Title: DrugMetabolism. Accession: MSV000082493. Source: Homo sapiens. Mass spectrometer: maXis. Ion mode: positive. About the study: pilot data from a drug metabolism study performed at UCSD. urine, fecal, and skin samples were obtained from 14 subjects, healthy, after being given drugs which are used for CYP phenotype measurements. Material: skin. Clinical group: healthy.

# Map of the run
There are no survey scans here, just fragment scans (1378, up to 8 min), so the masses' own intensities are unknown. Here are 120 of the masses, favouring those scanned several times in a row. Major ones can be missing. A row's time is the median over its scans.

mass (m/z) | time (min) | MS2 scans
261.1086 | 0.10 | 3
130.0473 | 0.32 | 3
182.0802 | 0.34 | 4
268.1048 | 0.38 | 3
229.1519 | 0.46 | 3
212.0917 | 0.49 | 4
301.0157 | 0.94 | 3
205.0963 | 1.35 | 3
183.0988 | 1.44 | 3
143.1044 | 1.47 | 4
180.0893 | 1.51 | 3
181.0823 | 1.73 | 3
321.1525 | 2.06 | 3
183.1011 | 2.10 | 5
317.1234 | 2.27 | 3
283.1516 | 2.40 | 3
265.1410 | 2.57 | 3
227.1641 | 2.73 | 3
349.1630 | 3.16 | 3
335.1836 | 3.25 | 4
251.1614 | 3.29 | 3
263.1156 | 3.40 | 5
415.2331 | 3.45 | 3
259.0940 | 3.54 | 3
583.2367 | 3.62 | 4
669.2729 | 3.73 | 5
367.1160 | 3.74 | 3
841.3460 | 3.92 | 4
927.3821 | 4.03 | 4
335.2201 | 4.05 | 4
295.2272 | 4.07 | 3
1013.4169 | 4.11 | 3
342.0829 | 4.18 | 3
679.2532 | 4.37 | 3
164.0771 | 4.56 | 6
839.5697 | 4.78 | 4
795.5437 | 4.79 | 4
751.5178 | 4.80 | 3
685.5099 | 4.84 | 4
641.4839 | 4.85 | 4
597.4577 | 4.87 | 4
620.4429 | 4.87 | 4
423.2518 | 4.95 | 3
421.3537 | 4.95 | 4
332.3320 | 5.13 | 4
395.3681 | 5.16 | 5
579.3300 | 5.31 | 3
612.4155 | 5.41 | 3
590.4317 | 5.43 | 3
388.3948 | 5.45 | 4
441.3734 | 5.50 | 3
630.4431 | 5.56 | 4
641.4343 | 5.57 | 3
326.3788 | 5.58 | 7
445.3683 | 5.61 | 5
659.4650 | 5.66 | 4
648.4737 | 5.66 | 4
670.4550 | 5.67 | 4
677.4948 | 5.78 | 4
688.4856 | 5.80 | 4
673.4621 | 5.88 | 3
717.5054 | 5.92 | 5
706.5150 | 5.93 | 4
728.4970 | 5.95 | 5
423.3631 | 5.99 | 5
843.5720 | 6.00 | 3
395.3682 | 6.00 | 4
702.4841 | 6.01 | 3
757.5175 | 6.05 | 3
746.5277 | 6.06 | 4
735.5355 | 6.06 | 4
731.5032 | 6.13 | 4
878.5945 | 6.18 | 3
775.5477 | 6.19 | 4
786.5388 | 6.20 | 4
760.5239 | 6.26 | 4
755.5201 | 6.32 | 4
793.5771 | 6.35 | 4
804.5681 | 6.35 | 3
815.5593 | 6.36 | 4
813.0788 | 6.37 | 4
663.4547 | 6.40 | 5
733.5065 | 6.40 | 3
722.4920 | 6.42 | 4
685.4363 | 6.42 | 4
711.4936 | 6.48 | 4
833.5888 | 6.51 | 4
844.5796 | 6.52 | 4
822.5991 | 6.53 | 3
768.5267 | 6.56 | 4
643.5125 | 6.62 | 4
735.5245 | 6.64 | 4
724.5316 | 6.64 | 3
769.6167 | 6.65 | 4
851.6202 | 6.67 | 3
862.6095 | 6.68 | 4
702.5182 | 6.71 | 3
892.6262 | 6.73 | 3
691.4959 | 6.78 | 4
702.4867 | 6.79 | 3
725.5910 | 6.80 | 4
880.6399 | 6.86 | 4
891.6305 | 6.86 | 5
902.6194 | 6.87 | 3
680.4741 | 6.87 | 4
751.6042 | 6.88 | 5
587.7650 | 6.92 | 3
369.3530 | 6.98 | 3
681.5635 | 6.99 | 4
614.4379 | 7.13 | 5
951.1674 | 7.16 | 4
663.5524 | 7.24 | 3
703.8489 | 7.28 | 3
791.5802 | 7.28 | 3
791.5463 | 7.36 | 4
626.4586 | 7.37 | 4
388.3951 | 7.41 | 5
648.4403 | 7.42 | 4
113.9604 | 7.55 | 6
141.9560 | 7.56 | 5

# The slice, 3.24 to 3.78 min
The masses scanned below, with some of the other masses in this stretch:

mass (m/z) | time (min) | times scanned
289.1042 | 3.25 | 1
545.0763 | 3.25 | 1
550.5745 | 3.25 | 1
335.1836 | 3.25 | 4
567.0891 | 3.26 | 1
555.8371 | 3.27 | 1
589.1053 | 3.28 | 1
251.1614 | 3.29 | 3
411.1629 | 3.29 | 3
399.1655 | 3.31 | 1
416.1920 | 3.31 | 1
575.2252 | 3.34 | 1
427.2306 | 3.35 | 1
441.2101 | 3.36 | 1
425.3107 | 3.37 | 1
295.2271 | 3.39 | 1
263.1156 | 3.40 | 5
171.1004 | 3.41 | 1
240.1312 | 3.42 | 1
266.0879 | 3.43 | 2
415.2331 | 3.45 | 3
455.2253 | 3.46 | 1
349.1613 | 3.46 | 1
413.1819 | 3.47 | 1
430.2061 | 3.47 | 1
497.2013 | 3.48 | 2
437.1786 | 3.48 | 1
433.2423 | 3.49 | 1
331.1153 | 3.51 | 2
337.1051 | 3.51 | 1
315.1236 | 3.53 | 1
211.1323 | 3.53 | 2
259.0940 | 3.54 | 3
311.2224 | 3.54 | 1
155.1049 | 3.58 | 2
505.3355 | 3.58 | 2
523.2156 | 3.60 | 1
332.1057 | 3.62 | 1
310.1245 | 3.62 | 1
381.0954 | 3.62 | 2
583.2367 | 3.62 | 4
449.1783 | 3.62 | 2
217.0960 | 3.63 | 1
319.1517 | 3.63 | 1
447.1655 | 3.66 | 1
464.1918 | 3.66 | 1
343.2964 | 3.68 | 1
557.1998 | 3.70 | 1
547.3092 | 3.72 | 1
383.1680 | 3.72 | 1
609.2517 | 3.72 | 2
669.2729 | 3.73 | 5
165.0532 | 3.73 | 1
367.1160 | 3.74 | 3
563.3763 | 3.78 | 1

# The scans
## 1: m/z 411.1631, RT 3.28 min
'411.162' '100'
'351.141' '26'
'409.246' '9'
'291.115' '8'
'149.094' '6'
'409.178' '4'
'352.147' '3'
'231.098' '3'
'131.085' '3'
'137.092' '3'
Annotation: Ion formula probably C18H28NaO9+. A better scan would help confirm this. (p = 0.75).
Peak assignments:
411.162: C18H28NaO9+ precursor
351.141: C16H24NaO7+
231.098: C12H16NaO3+
137.092: C7H14NaO+
131.085: C10H11+

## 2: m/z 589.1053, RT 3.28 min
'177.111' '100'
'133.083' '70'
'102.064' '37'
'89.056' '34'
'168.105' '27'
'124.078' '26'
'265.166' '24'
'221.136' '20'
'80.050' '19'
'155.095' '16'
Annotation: Low-mass fragments fit 102.064 C3H8N3O+, 80.050 C5H6N+. Formula: undetermined. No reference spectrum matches.

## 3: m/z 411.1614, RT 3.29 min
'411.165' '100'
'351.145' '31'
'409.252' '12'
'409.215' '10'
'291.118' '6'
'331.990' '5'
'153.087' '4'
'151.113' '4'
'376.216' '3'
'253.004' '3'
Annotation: Ion formula probably C18H28NaO9+. A better scan would help confirm this. (p = 0.75).
Peak assignments:
411.165: C18H28NaO9+ precursor
351.145: C18H23O7+
291.118: C14H20NaO5+
153.087: C7H14NaO2+
151.113: C10H15O+

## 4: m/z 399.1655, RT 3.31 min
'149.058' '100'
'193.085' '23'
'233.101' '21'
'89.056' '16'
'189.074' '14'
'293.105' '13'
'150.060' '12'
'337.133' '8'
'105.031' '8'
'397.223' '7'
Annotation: Ion C19H27O9+, likely [M+H]+ of C19H26O9; structure open. (p = 0.88). Class: Benzene and substituted derivatives. A better scan would help confirm this.
Peak assignments:
233.101: C10H17O6+
193.085: C11H13O3+
189.074: C8H13O5+
149.058: C9H9O2+
Chance of each structure for C19H26O9 [M+H]+:
O=C(CCC(=O)OCCOCCOC(=O)c1ccccc1)OCCOCCO (in silico), p=0.10
O=C(O)CCC(=O)OCCOCCOCCOCCOC(=O)c1ccccc1 (in silico), p=0.03
other, p=0.87

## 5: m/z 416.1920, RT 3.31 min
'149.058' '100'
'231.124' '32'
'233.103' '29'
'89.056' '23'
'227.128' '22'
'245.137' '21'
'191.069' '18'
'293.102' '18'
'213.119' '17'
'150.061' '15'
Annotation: Elutes with scan 4, and the two masses fit one molecule, C19H26O9, as [M+H]+ there and [M+NH4]+ here. So this ion is probably C19H30NO9+.
Peak assignments:
245.137: C12H21O5+
233.103: C10H17O6+
227.128: C12H19O4+
191.069: C11H11O3+
149.058: C9H9O2+

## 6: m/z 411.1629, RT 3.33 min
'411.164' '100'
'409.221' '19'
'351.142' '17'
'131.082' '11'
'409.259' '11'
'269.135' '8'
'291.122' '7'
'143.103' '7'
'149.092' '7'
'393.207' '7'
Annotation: Ion formula probably C18H28NaO9+. A better scan would help confirm this.

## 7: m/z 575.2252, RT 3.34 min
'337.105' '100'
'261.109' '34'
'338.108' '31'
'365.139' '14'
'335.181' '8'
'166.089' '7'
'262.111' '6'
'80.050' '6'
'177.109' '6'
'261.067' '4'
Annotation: Ion formula probably C31H36NaO9+. (p = 0.60).
Peak assignments:
365.139: C22H21O5+

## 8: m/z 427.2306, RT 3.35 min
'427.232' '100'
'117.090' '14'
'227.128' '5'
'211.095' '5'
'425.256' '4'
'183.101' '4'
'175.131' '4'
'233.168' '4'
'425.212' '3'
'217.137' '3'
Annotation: Ion formula probably C20H36NaO8+. Another ion of the same compound would help confirm this.

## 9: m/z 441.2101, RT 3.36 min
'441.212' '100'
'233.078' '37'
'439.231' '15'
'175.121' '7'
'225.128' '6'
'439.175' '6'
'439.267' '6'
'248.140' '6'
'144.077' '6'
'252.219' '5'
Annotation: The ion is C20H34NaO9+. A better scan would help confirm this.

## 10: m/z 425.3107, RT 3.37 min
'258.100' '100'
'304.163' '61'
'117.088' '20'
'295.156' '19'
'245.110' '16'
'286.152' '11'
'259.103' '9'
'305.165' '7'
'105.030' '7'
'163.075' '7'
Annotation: Ion formula probably C21H45O8+. A better scan would help confirm this. Much of the strong signal is not assigned to this ion.

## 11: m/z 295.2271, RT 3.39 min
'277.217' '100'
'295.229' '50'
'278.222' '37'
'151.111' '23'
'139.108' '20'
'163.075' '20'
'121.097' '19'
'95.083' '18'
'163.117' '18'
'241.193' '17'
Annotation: The ion is C18H31O3+.

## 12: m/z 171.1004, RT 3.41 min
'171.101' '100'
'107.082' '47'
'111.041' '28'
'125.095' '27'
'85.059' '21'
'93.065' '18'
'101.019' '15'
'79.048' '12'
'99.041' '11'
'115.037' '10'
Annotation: The ion is C9H15O3+. A better scan would help confirm this. Much of the strong signal is not assigned to this ion.

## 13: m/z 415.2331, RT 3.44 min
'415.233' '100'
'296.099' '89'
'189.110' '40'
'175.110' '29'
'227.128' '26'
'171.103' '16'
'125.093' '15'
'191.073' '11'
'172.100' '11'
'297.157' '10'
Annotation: The ion is C21H35O8+. A better scan would help confirm this.

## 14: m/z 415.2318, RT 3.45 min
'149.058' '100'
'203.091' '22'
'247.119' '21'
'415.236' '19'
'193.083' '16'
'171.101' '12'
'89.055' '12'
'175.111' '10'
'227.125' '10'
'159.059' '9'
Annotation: The ion is C21H35O8+. A better scan would help confirm this. (p = 0.94).
Peak assignments:
247.119: C11H19O6+
227.125: C12H19O4+
203.091: C9H15O5+
193.083: C11H13O3+
175.111: C12H15O+
171.101: C9H15O3+
149.058: C9H9O2+

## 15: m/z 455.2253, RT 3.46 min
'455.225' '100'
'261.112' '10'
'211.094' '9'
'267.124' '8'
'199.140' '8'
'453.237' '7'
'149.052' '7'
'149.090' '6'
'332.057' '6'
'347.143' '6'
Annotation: Ion formula probably C21H36NaO9+. Another ion of the same compound would help confirm this.

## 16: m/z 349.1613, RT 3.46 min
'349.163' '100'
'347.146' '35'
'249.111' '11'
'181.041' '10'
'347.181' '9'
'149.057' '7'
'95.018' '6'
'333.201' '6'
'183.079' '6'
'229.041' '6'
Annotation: Formula: undetermined. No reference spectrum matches.

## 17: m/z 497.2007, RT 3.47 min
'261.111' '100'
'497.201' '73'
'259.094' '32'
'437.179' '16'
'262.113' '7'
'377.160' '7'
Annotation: Ion formula probably C22H34NaO11+. A better scan would help confirm this. (p = 0.72).
Peak assignments:
497.201: C22H34NaO11+ precursor
377.160: C20H25O7+

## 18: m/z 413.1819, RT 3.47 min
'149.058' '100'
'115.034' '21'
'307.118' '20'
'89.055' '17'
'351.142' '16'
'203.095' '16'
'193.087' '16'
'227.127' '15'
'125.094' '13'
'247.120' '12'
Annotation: Ion C20H29O9+, likely [M+H]+ of C20H28O9; structure open. A better scan would help confirm this. (p = 0.76).
Peak assignments:
351.142: C18H23O7+
307.118: C16H19O6+
227.127: C12H19O4+
193.087: C11H13O3+
149.058: C9H9O2+

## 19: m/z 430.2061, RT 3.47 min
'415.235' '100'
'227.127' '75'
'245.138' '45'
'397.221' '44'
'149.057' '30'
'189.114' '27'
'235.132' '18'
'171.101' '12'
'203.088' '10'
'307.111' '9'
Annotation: Comes out with scan 18, and together they fit one molecule, C20H28O9, as [M+H]+ there and [M+NH4]+ here. So this ion is probably C20H32NO9+.
Peak assignments:
245.138: C12H21O5+
235.132: C14H19O3+
227.127: C12H19O4+
203.088: C9H15O5+
171.101: C9H15O3+

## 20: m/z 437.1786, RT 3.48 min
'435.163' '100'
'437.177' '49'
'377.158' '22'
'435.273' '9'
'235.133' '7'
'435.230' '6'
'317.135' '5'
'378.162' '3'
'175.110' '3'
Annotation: Ion C20H30NaO9+, likely [M+Na]+ of C20H30O9; structure open.

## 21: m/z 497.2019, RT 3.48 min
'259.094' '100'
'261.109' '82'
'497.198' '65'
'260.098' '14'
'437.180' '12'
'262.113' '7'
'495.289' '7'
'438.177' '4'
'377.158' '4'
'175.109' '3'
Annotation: Ion formula probably C22H34NaO11+. A better scan would help confirm this. (p = 0.71)

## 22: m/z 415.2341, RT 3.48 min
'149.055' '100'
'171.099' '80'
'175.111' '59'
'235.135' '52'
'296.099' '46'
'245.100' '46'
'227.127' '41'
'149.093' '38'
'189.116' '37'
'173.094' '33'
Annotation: The ion is C21H35O8+. A better scan would help confirm this.

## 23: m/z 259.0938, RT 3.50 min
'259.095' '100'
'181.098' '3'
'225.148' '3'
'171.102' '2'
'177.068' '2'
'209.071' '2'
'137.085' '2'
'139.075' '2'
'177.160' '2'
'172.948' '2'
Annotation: Ion formula probably C13H16NaO4+. A better scan would help confirm this.

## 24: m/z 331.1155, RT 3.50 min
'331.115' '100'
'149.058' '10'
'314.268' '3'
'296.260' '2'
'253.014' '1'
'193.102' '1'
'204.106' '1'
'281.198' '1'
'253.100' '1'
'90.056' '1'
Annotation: Ion C18H19O6+, likely [M+H]+ of C18H18O6; structure open. A better scan would help confirm this. (p = 0.84).
Peak assignments:
331.115: C18H19O6+ precursor
193.102: C15H13+
149.058: C9H9O2+
Chance of each structure for C18H18O6 [M+H]+:
O=C(OCCOOCCOC(=O)c1ccccc1)c1ccccc1 (in silico), p=0.09
O=C(OCCOCCOC(=O)c1ccccc1O)c1ccccc1 (in silico), p=0.03
other, p=0.88

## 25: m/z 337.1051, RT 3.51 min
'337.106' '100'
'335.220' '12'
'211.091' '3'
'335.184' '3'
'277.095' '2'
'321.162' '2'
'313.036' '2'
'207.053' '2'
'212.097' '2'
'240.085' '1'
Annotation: Ion formula probably C18H18NaO5+. Another ion of the same compound would help confirm this.

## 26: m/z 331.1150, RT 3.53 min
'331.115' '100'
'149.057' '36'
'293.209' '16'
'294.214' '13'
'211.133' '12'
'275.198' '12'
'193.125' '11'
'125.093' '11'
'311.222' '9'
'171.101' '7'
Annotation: Ion formula probably C16H20NaO6+.

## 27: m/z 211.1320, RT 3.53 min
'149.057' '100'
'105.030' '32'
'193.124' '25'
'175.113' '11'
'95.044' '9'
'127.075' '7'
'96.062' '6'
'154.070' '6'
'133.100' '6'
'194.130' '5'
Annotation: The ion is C12H19O3+. A better scan would help confirm this. (p = 0.92).
Peak assignments:
149.057: C9H9O2+
133.100: C10H13+
127.075: C7H11O2+

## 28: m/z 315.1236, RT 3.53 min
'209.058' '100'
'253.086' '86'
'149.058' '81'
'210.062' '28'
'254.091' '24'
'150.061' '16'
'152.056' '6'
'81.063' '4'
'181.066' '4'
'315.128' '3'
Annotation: Ion formula probably C18H19O5+. (p = 0.51).
Peak assignments:
253.086: C16H13O3+
209.058: C14H9O2+
149.058: C9H9O2+

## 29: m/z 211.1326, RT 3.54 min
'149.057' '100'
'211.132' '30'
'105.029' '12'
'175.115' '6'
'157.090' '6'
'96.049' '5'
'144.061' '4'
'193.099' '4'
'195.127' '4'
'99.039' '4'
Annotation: The ion is C12H19O3+. A better scan would help confirm this. Much of the strong signal is not assigned to this ion.

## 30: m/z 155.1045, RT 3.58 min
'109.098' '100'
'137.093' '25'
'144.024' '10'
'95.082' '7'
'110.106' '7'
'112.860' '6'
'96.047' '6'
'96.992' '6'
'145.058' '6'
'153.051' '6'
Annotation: Ion formula probably C7H16NaO2+. A better scan would help confirm this. (p = 0.69).
Peak assignments:
137.093: C7H14NaO+

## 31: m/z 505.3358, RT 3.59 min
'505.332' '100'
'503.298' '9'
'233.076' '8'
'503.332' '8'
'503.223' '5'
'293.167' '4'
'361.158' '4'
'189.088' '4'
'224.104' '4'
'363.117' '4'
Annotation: Ion formula probably C24H50NaO9+. Another ion of the same compound would help confirm this.

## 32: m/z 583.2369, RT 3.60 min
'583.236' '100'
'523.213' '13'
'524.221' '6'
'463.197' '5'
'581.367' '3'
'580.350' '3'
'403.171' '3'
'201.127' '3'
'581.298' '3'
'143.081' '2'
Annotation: Ion formula probably C26H40NaO13+. A better scan would help confirm this. (p = 0.79).
Peak assignments:
583.236: C26H40NaO13+ precursor
523.213: C24H36NaO11+
463.197: C24H31O9+
403.171: C20H28NaO7+
201.127: C14H17O+

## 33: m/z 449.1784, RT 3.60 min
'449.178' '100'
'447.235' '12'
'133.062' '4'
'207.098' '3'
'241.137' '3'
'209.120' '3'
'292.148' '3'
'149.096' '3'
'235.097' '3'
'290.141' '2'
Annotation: Formula: undetermined. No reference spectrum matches.

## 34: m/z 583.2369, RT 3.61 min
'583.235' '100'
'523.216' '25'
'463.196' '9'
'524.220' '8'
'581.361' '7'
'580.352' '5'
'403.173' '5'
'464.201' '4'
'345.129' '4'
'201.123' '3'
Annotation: Ion formula probably C26H40NaO13+. A better scan would help confirm this. (p = 0.77).
Peak assignments:
583.235: C26H40NaO13+ precursor
403.173: C20H28NaO7+
345.129: C17H22NaO6+
201.123: C12H18NaO+

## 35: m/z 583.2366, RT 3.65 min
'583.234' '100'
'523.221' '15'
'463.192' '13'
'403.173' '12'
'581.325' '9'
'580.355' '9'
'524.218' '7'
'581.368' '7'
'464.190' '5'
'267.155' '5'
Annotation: Ion formula probably C26H40NaO13+. A better scan would help confirm this.

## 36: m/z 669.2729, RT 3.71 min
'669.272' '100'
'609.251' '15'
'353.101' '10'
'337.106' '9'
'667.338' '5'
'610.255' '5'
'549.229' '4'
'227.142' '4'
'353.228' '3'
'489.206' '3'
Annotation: Neutral losses: C2H4O2 to 609.251, C6H12O6 to 489.206. Formula: undetermined. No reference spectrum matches.

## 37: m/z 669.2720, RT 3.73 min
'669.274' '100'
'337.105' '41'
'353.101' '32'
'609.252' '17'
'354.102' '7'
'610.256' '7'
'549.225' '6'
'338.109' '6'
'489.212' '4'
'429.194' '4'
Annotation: Ion formula probably C30H46NaO15+. (p = 0.69).
Peak assignments:
669.274: C30H46NaO15+ precursor
429.194: C17H33O12+

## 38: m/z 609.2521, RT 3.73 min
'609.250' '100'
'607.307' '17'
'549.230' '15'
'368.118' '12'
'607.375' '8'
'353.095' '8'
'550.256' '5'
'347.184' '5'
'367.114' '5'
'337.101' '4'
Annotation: Ion formula probably C28H42NaO13+. A better scan would help confirm this.

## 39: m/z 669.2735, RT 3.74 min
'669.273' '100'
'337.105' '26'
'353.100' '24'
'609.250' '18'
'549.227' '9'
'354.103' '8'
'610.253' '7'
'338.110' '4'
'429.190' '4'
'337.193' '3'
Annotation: Ion formula probably C30H46NaO15+. (p = 0.69).
Peak assignments:
669.273: C30H46NaO15+ precursor
609.250: C28H42NaO13+

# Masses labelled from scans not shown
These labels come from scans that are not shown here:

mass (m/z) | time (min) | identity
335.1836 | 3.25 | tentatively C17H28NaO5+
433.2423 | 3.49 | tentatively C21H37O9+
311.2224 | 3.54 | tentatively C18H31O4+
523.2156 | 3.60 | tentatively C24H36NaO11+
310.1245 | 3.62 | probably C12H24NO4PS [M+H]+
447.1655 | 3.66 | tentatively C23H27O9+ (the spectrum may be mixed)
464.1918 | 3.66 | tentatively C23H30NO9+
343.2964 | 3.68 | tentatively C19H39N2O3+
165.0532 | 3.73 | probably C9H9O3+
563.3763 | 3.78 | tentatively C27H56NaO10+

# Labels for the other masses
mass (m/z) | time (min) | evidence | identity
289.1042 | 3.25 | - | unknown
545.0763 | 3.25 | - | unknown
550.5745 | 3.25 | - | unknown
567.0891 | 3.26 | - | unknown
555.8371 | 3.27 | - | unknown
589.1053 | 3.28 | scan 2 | unknown
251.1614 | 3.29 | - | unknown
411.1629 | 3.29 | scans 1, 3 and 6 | tentatively C18H28NaO9+
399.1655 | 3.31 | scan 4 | probably C19H26O9 [M+H]+
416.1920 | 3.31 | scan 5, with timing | probably [M+NH4]+ of the molecule that gives 399.1655 (C19H26O9)
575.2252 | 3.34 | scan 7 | tentatively C31H36NaO9+
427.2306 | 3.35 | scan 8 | tentatively C20H36NaO8+
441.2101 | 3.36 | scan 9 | probably C20H34NaO9+
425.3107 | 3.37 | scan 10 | tentatively C21H45O8+ (the spectrum may be mixed)
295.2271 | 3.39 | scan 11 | probably C18H31O3+
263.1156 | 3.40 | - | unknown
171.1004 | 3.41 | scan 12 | probably C9H15O3+ (the spectrum may be mixed)
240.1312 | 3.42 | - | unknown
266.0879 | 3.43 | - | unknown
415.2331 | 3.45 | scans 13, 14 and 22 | probably C21H35O8+
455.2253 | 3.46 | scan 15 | tentatively C21H36NaO9+
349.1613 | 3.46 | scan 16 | unknown
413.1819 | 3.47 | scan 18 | probably C20H28O9 [M+H]+
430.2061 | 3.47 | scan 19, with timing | probably [M+NH4]+ of the molecule that gives 413.1819 (C20H28O9)
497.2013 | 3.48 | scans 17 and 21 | tentatively C22H34NaO11+
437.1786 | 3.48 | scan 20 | probably C20H30O9 [M+Na]+
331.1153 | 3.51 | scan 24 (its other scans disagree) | probably C18H18O6 [M+H]+
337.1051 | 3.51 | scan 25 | tentatively C18H18NaO5+
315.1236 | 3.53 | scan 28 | tentatively C18H19O5+
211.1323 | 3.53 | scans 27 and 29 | probably C12H19O3+
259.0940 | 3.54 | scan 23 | tentatively C13H16NaO4+
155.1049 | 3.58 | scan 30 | tentatively C7H16NaO2+
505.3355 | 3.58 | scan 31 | tentatively C24H50NaO9+
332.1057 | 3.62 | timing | probably [M+Na]+ of the molecule that gives 310.1245 (C12H24NO4PS)
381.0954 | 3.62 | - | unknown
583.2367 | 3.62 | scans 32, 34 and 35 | tentatively C26H40NaO13+
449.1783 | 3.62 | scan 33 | unknown
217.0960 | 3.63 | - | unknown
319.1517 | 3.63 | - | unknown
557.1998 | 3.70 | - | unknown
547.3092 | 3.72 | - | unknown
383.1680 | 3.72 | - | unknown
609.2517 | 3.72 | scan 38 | tentatively C28H42NaO13+
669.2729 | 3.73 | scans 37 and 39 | tentatively C30H46NaO15+
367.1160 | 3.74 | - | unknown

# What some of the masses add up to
- At 3.31 min, 2 masses probably come from one molecule, C19H26O9: 399.1655 [M+H]+ and 416.1920 [M+NH4]+.
- At 3.47 min, 2 masses probably come from one molecule, C20H28O9: 413.1819 [M+H]+ and 430.2061 [M+NH4]+.
- At 3.62 min, 2 masses probably come from one molecule, C12H24NO4PS: 310.1245 [M+H]+ and 332.1057 [M+Na]+.